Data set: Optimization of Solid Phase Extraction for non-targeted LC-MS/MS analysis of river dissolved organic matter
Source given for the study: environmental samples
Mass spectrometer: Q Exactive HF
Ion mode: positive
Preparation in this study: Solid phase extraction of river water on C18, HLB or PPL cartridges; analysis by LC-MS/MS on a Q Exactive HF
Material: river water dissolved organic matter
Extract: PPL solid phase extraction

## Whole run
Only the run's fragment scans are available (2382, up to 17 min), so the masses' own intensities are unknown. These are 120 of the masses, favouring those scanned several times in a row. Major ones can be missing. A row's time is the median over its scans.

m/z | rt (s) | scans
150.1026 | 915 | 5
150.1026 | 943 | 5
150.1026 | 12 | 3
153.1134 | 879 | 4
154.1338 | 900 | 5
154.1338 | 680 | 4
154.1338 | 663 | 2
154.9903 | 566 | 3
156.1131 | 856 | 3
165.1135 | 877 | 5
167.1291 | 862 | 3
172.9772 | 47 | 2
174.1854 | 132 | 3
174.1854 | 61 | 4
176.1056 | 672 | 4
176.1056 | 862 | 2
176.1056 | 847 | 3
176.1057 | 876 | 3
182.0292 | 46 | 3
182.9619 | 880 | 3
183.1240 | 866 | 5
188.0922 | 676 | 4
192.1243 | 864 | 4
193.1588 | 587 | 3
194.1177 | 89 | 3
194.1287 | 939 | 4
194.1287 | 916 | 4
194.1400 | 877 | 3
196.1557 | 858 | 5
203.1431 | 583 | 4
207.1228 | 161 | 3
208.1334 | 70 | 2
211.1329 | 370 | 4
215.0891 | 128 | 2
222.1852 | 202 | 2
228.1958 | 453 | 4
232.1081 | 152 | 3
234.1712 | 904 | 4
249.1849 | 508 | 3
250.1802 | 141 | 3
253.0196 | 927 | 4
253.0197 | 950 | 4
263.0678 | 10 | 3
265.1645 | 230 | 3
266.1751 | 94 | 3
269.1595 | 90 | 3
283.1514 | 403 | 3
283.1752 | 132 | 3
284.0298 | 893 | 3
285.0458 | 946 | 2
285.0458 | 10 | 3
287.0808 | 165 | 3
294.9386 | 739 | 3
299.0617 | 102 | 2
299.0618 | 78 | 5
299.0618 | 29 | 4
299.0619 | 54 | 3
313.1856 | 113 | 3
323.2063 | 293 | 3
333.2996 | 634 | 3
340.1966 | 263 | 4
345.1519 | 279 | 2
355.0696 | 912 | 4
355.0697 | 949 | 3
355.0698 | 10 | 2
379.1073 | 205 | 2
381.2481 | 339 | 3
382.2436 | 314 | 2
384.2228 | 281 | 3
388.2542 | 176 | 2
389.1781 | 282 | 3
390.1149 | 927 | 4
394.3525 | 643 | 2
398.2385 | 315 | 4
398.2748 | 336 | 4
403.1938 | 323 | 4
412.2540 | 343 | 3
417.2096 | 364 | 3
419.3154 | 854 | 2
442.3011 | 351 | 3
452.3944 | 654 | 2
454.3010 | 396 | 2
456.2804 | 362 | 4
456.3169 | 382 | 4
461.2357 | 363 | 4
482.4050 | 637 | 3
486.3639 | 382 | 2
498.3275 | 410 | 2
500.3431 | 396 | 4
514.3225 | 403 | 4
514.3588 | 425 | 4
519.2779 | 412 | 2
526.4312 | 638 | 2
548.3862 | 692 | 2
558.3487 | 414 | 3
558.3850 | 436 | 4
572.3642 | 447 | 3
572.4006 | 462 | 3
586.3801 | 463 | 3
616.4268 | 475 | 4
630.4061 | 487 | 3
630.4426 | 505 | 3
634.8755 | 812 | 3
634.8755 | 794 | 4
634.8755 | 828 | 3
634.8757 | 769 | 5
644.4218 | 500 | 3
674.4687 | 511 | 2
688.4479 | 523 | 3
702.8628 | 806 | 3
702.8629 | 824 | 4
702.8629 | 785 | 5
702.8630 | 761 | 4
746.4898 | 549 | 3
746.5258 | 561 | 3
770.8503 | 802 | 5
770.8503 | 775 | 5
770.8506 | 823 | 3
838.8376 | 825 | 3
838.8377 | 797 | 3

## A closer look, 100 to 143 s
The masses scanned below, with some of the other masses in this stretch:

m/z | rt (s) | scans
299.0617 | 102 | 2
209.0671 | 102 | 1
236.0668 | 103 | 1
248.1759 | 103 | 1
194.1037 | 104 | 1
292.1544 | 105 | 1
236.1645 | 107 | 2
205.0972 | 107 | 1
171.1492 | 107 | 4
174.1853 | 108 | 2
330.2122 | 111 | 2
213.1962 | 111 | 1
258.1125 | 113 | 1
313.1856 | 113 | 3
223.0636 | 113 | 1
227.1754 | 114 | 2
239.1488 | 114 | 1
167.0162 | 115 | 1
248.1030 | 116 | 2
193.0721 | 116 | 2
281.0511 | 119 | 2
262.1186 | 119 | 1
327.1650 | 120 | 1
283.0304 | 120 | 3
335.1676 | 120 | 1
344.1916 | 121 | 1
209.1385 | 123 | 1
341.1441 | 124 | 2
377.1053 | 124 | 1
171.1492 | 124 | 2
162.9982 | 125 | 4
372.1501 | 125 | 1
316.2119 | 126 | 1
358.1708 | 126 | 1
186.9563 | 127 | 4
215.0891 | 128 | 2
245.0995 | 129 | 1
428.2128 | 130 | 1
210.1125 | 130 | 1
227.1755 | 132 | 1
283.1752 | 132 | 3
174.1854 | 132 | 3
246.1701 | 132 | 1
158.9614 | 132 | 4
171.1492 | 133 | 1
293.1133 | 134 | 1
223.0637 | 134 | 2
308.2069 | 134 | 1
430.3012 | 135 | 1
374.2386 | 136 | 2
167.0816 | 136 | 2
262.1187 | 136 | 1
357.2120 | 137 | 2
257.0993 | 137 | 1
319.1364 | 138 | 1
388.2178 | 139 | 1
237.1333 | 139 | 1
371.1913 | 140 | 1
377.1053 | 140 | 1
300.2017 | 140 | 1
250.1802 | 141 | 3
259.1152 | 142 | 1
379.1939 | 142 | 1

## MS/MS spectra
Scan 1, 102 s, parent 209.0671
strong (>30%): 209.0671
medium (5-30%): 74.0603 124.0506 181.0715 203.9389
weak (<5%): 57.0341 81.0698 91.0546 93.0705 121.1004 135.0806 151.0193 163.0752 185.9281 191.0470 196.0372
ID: Neutral losses: CO to 181.0715. Fragments: 181.0715 C7H9N4O2+, 124.0506 C5H6N3O+, 57.0341 C3H5O+. Tentative composition C8H9N4O3+.

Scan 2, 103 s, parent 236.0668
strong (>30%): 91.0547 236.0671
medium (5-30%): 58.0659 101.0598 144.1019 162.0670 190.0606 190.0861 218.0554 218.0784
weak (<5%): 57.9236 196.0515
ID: Neutral losses: H2O to 218.0554, CH2O2 to 190.0606, C2H2O3 to 162.0670. Peaks explained: 190.0606 C9H8N3O2+, 162.0670 C8H8N3O+, 91.0547 C7H7+. Tentative composition C10H10N3O4+.

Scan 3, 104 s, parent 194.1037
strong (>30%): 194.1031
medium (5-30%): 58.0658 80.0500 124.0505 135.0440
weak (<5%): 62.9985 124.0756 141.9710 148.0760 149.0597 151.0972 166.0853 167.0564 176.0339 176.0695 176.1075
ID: Composition C8H12N5O+; not identified further. A better scan would help confirm this.

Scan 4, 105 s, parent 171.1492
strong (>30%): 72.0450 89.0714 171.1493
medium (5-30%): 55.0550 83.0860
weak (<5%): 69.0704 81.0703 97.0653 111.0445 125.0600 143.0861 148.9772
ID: Fragment formulas: 89.0714 C3H9N2O+, 83.0860 C6H11+, 72.0450 C3H6NO+, 55.0550 C4H7+. Ion C9H19N2O+, likely [M+H]+ of C9H18N2O; structure open.
Chance of each structure for C9H18N2O [M+H]+:
- 3-Cyclohexyl-1,1-dimethylurea, CN(C)C(=O)NC1CCCCC1 0.24
- something else 0.76

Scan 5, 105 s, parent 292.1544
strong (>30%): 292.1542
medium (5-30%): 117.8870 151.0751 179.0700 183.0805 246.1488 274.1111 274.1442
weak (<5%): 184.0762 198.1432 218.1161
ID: Assigned product ions: 274.1442 C16H20NO3+, 183.0805 C13H11O+. Composition C16H22NO4+; not identified further.

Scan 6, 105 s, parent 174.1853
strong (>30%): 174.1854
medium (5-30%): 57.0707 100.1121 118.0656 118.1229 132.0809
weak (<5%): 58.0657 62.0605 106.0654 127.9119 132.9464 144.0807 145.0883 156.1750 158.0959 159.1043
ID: Neutral losses: H2O to 156.1750, C4H8 to 118.1229. Assigned product ions: 118.1229 C6H16NO+, 100.1121 C6H14N+, 57.0707 C4H9+. Ion C10H24NO+, likely [M+H]+ of C10H23NO; structure open.

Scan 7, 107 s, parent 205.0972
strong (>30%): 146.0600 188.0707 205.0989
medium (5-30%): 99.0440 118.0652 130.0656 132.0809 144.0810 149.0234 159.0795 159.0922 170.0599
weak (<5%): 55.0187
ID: Neutral losses: H3N (ammonia) to 188.0707. C11H12N2O2, seen as [M+H]+. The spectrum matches Tryptophan, NC(Cc1c[nH]c2ccccc12)C(=O)O (MSI level 2). Ambiguous: O=C(O)CNCc1c[nH]c2ccccc12 fits too.

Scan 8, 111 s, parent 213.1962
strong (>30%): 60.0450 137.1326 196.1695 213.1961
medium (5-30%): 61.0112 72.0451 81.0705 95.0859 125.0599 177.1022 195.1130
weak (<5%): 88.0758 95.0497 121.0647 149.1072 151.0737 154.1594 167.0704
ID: Fragments: 196.1695 C12H22NO+, 137.1326 C10H17+. Composition C12H25N2O+; not identified further.

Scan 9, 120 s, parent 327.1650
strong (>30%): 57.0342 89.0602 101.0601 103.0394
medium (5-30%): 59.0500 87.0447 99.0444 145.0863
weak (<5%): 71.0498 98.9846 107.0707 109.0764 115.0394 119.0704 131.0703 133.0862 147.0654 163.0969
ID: Peaks explained: 103.0394 C4H7O3+, 101.0601 C5H9O2+, 89.0602 C4H9O2+, 57.0342 C3H5O+. Ion C13H27O9+, likely [M+H]+ of C13H26O9; structure open.

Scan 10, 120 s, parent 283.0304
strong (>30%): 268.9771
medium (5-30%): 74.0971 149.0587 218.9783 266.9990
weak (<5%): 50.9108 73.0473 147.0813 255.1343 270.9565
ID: Reads as inorganic or metal-containing ion.

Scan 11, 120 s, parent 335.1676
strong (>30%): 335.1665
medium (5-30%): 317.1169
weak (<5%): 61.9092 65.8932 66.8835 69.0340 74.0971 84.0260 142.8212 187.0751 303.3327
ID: Composition C13H28NaO8+; not identified further. Another ion of the same compound would help confirm this.

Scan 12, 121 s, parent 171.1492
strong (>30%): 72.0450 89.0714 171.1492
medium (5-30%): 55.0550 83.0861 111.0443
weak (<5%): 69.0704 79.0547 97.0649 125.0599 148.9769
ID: Assigned product ions: 89.0714 C3H9N2O+, 83.0861 C6H11+, 72.0450 C3H6NO+, 55.0550 C4H7+. Ion C9H19N2O+, likely [M+H]+ of C9H18N2O; structure open.
Chance of each structure for C9H18N2O [M+H]+:
- 3-Cyclohexyl-1,1-dimethylurea, CN(C)C(=O)NC1CCCCC1 0.24
- something else 0.76

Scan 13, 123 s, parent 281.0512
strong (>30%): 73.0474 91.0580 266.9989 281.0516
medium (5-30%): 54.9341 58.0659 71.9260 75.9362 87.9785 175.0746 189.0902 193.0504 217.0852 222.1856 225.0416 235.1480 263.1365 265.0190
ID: Reads as siloxane background ion.

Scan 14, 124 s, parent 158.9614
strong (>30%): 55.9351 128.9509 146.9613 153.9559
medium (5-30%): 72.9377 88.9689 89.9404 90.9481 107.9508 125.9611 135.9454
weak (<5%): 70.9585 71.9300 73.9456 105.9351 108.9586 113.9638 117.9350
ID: Reads as salt cluster ion.

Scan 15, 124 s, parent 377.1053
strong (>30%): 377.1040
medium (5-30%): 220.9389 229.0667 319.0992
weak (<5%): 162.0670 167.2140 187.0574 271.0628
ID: Tentative composition C13H22NaO11+. Another ion of the same compound would help confirm this.

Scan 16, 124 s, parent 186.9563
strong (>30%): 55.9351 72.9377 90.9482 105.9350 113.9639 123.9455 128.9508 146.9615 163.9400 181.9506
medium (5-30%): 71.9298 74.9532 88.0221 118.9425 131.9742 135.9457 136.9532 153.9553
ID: Reads as inorganic or metal-containing ion.

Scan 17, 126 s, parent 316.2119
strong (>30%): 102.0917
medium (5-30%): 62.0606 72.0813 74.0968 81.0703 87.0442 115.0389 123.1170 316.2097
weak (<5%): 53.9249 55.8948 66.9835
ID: Peaks explained: 123.1170 C9H15+, 102.0917 C5H12NO+, 74.0968 C4H12N+. Ion C16H30NO5+, likely [M+H]+ of C16H29NO5; structure open.
Chance of each structure for C16H29NO5 [M+H]+:
- COC(=O)CCC(=O)OCCN1C(C)(C)CC(O)CC1(C)C 0.10
- CC1(C)CC(OC(=O)CCCC(=O)O)CC(C)(C)N1CCO (in silico) 0.04
- COC(=O)CCC(=O)OC1CC(C)(C)N(CCO)C(C)(C)C1 (in silico) 0.04
- something else 0.82

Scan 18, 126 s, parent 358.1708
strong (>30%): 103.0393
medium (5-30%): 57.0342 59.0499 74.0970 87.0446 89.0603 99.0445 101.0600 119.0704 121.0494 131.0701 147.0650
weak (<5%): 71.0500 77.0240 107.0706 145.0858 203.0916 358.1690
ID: Tentative formulas, best first: C13H28NO10+, score 0.84. If C13H28NO10+: peaks explained: 103.0393 C4H7O3+, 101.0600 C5H9O2+, 99.0445 C5H7O2+, 89.0603 C4H9O2+, 87.0446 C4H7O2+, 57.0342 C3H5O+.

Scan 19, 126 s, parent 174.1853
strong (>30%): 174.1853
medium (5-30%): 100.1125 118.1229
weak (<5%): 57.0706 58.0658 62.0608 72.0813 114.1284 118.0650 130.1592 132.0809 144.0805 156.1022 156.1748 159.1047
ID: Neutral losses: H2O to 156.1748, C4H8 to 118.1229. Fragments: 156.1748 C10H22N+, 118.1229 C6H16NO+, 100.1125 C6H14N+, 57.0706 C4H9+. Likely 2-(dibutylamino)ethanol, CCCCN(CCO)CCCC (C10H23NO, [M+H]+). Likely class: Organonitrogen compounds.
Chance of each structure for C10H23NO [M+H]+:
- 2-(dibutylamino)ethanol, CCCCN(CCO)CCCC 0.81
- something else 0.19

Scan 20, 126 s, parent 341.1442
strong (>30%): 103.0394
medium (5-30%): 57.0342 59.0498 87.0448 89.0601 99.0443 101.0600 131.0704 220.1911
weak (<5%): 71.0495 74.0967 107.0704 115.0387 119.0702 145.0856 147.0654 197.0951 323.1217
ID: Fragments: 103.0394 C4H7O3+, 99.0443 C5H7O2+, 89.0601 C4H9O2+, 57.0342 C3H5O+. Tentative composition C13H25O10+.

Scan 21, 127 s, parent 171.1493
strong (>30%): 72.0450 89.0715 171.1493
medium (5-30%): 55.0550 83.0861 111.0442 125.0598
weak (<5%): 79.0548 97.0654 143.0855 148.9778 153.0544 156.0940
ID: Peaks explained: 89.0715 C3H9N2O+, 83.0861 C6H11+, 72.0450 C3H6NO+, 55.0550 C4H7+. Ion C9H19N2O+, likely [M+H]+ of C9H18N2O; structure open.
Chance of each structure for C9H18N2O [M+H]+:
- 3-Cyclohexyl-1,1-dimethylurea, CN(C)C(=O)NC1CCCCC1 0.24
- something else 0.76

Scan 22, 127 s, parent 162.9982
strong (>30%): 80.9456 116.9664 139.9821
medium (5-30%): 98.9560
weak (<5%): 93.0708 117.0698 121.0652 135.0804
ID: Reads as inorganic or metal-containing ion.

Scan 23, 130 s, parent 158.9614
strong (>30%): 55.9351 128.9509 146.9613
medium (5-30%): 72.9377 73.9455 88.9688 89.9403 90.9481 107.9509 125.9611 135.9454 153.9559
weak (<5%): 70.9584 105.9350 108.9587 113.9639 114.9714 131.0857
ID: Reads as salt cluster ion.

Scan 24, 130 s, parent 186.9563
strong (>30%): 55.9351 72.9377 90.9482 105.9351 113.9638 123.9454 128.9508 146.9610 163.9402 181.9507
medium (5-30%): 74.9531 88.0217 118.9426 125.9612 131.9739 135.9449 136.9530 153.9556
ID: Reads as inorganic or metal-containing ion.

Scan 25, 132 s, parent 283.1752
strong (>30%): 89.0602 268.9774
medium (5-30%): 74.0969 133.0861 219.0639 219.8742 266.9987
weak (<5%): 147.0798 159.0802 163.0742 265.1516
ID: Tentative composition C12H27O7+. Another ion of the same compound would help confirm this.

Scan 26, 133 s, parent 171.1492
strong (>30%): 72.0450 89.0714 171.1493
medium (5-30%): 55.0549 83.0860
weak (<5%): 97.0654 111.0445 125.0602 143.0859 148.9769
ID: Fragments: 89.0714 C3H9N2O+, 72.0450 C3H6NO+. Ion C9H19N2O+, likely [M+H]+ of C9H18N2O; structure open.
Chance of each structure for C9H18N2O [M+H]+:
- 3-Cyclohexyl-1,1-dimethylurea, CN(C)C(=O)NC1CCCCC1 0.24
- something else 0.76

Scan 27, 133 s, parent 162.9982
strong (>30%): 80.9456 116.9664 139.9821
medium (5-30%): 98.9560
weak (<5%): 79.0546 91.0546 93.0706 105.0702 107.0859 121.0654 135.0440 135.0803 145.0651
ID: Reads as inorganic or metal-containing ion.

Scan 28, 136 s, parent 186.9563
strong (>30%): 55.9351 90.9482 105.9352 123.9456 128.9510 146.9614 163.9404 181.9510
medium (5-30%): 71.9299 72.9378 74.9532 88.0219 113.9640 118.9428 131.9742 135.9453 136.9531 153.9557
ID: Reads as inorganic or metal-containing ion.

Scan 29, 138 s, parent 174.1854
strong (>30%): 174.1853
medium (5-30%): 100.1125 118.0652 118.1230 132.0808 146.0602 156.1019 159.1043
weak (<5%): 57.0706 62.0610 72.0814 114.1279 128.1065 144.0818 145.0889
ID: Neutral losses: C4H8 to 118.1230. Peaks explained: 118.1230 C6H16NO+, 100.1125 C6H14N+, 57.0706 C4H9+. Composition C10H24NO+; not identified further.

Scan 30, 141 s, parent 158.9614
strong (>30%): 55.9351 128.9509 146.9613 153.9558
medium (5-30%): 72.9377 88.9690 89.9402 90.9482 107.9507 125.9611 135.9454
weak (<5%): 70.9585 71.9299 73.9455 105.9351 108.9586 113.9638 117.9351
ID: Reads as salt cluster ion.

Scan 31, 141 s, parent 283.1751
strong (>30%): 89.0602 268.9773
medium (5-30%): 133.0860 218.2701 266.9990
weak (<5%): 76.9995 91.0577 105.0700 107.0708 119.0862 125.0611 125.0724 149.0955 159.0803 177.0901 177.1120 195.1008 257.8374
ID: Fragment formulas: 133.0860 C6H13O3+, 89.0602 C4H9O2+. Likely Hexaethylene glycol, OCCOCCOCCOCCOCCOCCO (C12H26O7, [M+H]+).
Chance of each structure for C12H26O7 [M+H]+:
- Hexaethylene glycol, OCCOCCOCCOCCOCCOCCO 0.85
- something else 0.15

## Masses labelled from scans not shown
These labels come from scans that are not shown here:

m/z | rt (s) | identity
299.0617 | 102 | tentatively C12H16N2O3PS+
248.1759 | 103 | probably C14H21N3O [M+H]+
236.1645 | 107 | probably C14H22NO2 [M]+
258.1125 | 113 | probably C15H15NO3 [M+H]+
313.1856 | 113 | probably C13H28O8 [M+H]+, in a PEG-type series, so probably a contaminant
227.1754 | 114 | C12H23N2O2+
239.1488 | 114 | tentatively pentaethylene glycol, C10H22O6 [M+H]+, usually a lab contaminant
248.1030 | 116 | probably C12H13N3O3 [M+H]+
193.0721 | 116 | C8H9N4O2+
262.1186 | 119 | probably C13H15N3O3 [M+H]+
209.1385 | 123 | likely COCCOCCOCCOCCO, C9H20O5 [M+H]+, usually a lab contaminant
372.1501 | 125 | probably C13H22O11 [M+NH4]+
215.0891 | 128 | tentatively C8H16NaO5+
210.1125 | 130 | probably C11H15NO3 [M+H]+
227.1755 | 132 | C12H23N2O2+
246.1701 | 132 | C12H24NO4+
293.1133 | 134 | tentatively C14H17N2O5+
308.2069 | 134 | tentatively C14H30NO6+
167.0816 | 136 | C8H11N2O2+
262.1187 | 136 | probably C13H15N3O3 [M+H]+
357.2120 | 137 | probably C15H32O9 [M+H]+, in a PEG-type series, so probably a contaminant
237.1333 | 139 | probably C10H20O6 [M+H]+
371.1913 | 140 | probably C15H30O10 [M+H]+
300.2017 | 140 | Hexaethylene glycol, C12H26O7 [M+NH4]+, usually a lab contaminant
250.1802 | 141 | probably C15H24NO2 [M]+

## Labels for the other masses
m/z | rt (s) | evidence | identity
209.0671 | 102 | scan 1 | tentatively C8H9N4O3+
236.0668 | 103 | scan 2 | tentatively C10H10N3O4+
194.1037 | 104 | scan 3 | probably C8H12N5O+
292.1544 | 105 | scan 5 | C16H22NO4+
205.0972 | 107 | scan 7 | putatively Tryptophan or an isomer, C11H12N2O2 [M+H]+
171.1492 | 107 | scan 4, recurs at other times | probably C9H18N2O [M+H]+ (perhaps background, or a peak's tail)
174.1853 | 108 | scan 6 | probably C10H23NO [M+H]+
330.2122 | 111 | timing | probably [M+NH4]+ of the molecule that gives 313.1856 (C13H28O8), in a PEG-type series, so probably a contaminant
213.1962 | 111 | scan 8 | C12H25N2O+
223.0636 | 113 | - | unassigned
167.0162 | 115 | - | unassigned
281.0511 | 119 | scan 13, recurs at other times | probably a siloxane background ion (perhaps background, or a peak's tail)
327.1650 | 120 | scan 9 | probably C13H26O9 [M+H]+
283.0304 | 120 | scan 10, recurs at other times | probably an inorganic or metal-containing ion (perhaps background, or a peak's tail)
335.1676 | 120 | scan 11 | probably C13H28NaO8+
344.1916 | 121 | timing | probably [M+NH4]+ of the molecule that gives 327.1650 (C13H26O9)
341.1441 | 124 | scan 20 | tentatively C13H25O10+
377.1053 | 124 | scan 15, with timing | probably [M+Na]+ of the molecule that gives 372.1501 (C13H22O11)
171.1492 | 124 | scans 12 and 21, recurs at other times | probably C9H18N2O [M+H]+ (perhaps background, or a peak's tail)
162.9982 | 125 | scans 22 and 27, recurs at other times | probably an inorganic or metal-containing ion (perhaps background, or a peak's tail)
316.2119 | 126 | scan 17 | probably C16H29NO5 [M+H]+
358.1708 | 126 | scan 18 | unassigned
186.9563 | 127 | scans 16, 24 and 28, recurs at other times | probably an inorganic or metal-containing ion (perhaps background, or a peak's tail)
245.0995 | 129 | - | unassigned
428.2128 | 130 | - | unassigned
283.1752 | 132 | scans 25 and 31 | likely Hexaethylene glycol, C12H26O7 [M+H]+, usually a lab contaminant
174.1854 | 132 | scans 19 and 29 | likely 2-(dibutylamino)ethanol, C10H23NO [M+H]+, usually a lab contaminant
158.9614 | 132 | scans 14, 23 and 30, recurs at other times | probably a salt cluster ion (perhaps background, or a peak's tail)
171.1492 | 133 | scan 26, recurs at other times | probably C9H18N2O [M+H]+ (perhaps background, or a peak's tail)
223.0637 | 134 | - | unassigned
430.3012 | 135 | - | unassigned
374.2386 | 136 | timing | probably [M+NH4]+ of the molecule that gives 357.2120 (C15H32O9), in a PEG-type series, so probably a contaminant
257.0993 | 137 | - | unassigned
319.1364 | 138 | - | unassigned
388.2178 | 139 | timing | probably [M+NH4]+ of the molecule that gives 371.1913 (C15H30O10)
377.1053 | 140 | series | likely an ethoxylated polymer, one of a series 44.026 Da apart in neutral mass
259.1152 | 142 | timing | probably [M+Na]+ of the molecule that gives 237.1333 (C10H20O6)
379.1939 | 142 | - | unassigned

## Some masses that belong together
- At 113 s, 2 masses probably come from one molecule, C13H28O8, in a PEG-type series, so probably a contaminant: 313.1856 [M+H]+ and 330.2122 [M+NH4]+.
- At 120 s, 2 masses probably come from one molecule, C13H26O9: 327.1650 [M+H]+ and 344.1916 [M+NH4]+.
- At 125 s, 2 masses probably come from one molecule, C13H22O11: 372.1501 [M+NH4]+ and 377.1053 [M+Na]+.
- At 137 s, 2 masses probably come from one molecule, C15H32O9, in a PEG-type series, so probably a contaminant: 357.2120 [M+H]+ and 374.2386 [M+NH4]+.
- At 139 s, 2 masses probably come from one molecule, C10H20O6: 237.1333 [M+H]+ and 259.1152 [M+Na]+.
- At 140 s, 2 masses probably come from one molecule, C15H30O10: 371.1913 [M+H]+ and 388.2178 [M+NH4]+.